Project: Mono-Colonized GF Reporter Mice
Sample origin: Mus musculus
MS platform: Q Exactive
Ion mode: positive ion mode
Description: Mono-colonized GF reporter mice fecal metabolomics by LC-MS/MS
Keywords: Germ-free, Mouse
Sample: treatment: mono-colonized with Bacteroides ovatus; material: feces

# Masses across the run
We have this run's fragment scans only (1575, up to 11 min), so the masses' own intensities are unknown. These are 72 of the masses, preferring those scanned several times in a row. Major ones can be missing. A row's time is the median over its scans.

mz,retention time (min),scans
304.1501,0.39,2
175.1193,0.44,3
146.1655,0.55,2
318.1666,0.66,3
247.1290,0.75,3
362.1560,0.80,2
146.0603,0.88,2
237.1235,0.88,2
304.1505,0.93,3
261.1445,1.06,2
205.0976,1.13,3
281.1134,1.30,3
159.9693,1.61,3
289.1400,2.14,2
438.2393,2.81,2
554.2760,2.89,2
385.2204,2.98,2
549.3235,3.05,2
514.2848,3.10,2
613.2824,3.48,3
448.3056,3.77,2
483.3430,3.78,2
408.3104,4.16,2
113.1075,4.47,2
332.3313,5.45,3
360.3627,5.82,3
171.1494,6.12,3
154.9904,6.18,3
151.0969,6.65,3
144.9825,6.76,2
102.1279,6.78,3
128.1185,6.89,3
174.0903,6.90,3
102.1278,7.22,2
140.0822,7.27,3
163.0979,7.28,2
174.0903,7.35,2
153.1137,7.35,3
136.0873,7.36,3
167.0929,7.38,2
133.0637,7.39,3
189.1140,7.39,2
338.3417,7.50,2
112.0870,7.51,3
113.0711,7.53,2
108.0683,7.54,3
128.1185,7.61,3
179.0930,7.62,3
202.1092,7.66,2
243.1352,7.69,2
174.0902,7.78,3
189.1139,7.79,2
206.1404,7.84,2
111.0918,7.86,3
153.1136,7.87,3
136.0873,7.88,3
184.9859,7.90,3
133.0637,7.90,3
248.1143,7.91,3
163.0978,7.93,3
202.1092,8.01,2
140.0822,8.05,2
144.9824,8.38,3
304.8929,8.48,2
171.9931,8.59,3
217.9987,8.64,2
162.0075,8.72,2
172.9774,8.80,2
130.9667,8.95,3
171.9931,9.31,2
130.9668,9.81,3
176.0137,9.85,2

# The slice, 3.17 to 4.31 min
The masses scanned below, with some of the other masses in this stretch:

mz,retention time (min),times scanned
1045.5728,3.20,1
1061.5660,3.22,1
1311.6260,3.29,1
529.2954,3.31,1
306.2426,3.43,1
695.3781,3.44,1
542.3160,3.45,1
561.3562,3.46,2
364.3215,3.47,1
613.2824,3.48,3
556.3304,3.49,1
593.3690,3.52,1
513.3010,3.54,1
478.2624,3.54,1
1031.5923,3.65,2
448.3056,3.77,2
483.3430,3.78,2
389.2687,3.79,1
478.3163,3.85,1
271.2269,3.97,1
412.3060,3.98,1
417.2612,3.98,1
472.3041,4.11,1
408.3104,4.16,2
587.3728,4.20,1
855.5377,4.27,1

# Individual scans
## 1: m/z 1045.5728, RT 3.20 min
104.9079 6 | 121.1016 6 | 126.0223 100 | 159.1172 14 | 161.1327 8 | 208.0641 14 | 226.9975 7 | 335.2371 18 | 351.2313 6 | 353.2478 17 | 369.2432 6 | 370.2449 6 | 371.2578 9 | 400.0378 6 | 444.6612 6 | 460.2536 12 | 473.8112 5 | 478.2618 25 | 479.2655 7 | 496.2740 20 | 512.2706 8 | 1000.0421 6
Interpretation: Tentative composition C52H89N2O15S2+. This ion alone may not settle the call.
Annotated peaks:
496.2740 = C26H42NO6S+
371.2578 = C24H35O3+
370.2449 = C16H36NO8+
208.0641 = C7H14NO4S+
161.1327 = C12H17+
159.1172 = C12H15+
126.0223 = C2H8NO3S+
121.1016 = C9H13+

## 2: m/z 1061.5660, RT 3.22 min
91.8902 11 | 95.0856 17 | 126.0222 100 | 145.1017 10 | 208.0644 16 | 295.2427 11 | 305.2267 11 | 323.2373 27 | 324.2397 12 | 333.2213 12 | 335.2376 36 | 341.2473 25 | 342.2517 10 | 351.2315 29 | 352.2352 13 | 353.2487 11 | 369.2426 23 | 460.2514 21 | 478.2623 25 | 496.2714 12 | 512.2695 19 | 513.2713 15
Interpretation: Low-mass fragments fit 145.1017 C11H13+, 95.0856 C7H11+.

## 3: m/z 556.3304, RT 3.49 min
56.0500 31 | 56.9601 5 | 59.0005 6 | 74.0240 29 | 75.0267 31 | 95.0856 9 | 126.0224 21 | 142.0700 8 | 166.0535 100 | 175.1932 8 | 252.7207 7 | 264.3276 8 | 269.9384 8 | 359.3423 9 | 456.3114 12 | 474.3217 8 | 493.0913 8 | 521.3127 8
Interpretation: Tentative composition C29H50NO7S+. Class: Steroids and steroid derivatives.
Annotated peaks:
474.3217 = C28H44NO5+
456.3114 = C28H42NO4+
166.0535 = C5H12NO3S+
126.0224 = C2H8NO3S+
95.0856 = C7H11+
75.0267 = C3H7S+
74.0240 = C2H4NO2+
56.0500 = C3H6N+

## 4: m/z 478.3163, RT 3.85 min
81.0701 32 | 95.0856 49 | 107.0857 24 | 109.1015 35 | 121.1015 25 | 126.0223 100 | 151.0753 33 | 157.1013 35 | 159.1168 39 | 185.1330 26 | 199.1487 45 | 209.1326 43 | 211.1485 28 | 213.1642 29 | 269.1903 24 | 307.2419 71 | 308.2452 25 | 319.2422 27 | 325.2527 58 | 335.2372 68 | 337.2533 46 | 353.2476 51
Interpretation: Tentative composition C27H44NO6+.
Annotated peaks:
353.2476 = C24H33O2+
337.2533 = C24H33O+
335.2372 = C24H31O+
325.2527 = C23H33O+ (C4H11NO5 lost)
319.2422 = C24H31+
269.1903 = C19H25O+
213.1642 = C16H21+
211.1485 = C16H19+
209.1326 = C16H17+
199.1487 = C15H19+
185.1330 = C14H17+
159.1168 = C12H15+
157.1013 = C12H13+
151.0753 = C9H11O2+
121.1015 = C9H13+
109.1015 = C8H13+
107.0857 = C8H11+
95.0856 = C7H11+
81.0701 = C6H9+

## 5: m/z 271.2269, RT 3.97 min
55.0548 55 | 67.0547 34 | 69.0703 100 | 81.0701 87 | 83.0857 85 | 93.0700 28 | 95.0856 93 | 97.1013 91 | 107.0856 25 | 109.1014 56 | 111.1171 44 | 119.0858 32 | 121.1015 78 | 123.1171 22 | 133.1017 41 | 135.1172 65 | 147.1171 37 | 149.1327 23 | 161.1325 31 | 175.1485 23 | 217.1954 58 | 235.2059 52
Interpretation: Composition C16H31O3+; not identified further.
Annotated peaks:
235.2059 = C16H27O+ (2 H2O lost)
217.1954 = C16H25+ (3 H2O lost)
175.1485 = C13H19+
149.1327 = C11H17+
147.1171 = C11H15+
135.1172 = C10H15+
133.1017 = C10H13+
123.1171 = C9H15+ (C7H16O3 lost)
121.1015 = C9H13+
119.0858 = C9H11+
111.1171 = C8H15+ (C8H16O3 lost)
109.1014 = C8H13+ (C8H18O3 lost)
107.0856 = C8H11+
97.1013 = C7H13+ (C9H18O3 lost)
95.0856 = C7H11+ (C9H20O3 lost)
93.0700 = C7H9+
83.0857 = C6H11+ (C10H20O3 lost)
81.0701 = C6H9+ (C10H22O3 lost)
69.0703 = C5H9+
67.0547 = C5H7+
55.0548 = C4H7+

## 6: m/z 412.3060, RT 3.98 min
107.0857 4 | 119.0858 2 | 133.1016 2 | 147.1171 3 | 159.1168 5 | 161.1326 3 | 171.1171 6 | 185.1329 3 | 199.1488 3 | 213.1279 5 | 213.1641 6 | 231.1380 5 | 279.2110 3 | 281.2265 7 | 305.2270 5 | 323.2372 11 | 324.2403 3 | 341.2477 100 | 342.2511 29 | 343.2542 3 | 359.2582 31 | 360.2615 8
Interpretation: [M+NH4]+ of C23H38O5; best candidate, uncertain: Norcholic acid, CC(CC(=O)O)C1CCC2C3C(O)CC4CC(O)CCC4(C)C3CC(O)C12C.
Candidates for C23H38O5 [M+NH4]+, with the chance of each:
Norcholic acid, CC(CC(=O)O)C1CCC2C3C(O)CC4CC(O)CCC4(C)C3CC(O)C12C: 53%
CC(CCC(=O)O)C1CCC2C1C(O)CC1C2C(O)CC2CC(O)CCC21C: 8%
CC(CCC(=O)O)C1CCC2C3C(O)CC4CC(O)CCC4C3CC(O)C12C: 5%
Noravicholic acid, CC(CC(=O)O)C1C(O)CC2C3C(O)CC4CC(O)CCC4(C)C3CCC21C: 4%
CC(CCC(=O)O)C1C(O)CC2C1CCC1C2C(O)CC2CC(O)CCC21C: 4%
not listed: 26%
Annotated peaks:
359.2582 = C23H35O3+ (2 H2O + NH3 lost)
341.2477 = C23H33O2+
323.2372 = C23H31O+
281.2265 = C21H29+
213.1641 = C16H21+
213.1279 = C15H17O+
171.1171 = C13H15+
159.1168 = C12H15+

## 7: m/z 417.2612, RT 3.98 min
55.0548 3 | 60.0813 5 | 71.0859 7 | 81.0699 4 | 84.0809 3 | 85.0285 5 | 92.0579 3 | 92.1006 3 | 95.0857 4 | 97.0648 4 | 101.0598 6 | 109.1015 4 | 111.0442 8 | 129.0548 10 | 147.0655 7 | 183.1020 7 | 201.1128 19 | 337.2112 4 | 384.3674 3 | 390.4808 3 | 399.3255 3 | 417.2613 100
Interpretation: Comes out with scan 6, and together they fit one molecule, C23H38O5, as [M+NH4]+ there and [M+Na]+ here. Without that clue: Low-mass fragments fit 147.0655 C6H11O4+, 129.0548 C6H9O3+, 111.0442 C6H7O2+, 109.1015 C8H13+, 101.0598 C5H9O2+, 97.0648 C6H9O+, 95.0857 C7H11+, 85.0285 C4H5O2+, 84.0809 C5H10N+, 81.0699 C6H9+, 71.0859 C5H11+, 60.0813 C3H10N+, 55.0548 C4H7+.

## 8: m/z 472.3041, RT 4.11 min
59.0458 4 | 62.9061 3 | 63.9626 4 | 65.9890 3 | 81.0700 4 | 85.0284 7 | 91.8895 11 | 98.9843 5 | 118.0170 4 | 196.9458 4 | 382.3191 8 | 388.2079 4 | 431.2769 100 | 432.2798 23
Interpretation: Low-mass fragments fit 85.0284 C4H5O2+. Formula candidates: C21H47NO8P+ 0.24.

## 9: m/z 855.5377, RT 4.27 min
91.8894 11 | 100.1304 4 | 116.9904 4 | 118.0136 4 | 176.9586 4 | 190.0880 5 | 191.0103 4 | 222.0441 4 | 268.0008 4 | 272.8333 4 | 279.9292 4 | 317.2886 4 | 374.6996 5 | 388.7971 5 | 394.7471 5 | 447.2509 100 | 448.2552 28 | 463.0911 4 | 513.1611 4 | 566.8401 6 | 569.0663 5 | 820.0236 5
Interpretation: Tentative composition C48H80KO10+. This ion alone may not settle the call.
Annotated peaks:
447.2509 = C24H40KO5+
191.0103 = C8H8KO3+

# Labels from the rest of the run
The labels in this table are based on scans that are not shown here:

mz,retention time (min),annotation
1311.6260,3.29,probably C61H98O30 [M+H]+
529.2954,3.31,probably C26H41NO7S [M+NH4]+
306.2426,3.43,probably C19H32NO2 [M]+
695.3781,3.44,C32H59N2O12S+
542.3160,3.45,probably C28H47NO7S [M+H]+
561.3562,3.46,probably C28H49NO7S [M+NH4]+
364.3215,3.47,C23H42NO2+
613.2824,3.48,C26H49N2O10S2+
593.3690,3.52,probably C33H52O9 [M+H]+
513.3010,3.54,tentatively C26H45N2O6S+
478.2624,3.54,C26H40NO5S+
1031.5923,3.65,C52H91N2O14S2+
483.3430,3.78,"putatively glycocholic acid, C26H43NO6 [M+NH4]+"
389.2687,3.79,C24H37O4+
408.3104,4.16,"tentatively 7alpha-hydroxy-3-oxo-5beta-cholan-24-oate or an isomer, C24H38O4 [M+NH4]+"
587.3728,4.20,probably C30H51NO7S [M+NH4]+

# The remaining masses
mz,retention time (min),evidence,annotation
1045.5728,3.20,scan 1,tentatively C52H89N2O15S2+
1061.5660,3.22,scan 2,unassigned
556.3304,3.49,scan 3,tentatively C29H50NO7S+
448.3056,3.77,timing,probably [M+H-H2O]+ of the molecule that gives 483.3430 (putatively glycocholic acid)
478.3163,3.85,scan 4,tentatively C27H44NO6+
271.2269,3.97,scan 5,C16H31O3+
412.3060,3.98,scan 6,"tentatively Norcholic acid, C23H38O5 [M+NH4]+"
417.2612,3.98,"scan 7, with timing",probably [M+Na]+ of the molecule that gives 412.3060 (tentatively Norcholic acid)
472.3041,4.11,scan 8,unassigned
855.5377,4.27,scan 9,tentatively C48H80KO10+

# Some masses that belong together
- At 3.78 min, 2 masses probably come from one molecule, putatively glycocholic acid (C26H43NO6): 483.3430 [M+NH4]+ and 448.3056 [M+H-H2O]+.
- At 3.98 min, 2 masses probably come from one molecule, tentatively Norcholic acid (C23H38O5): 412.3060 [M+NH4]+ and 417.2612 [M+Na]+.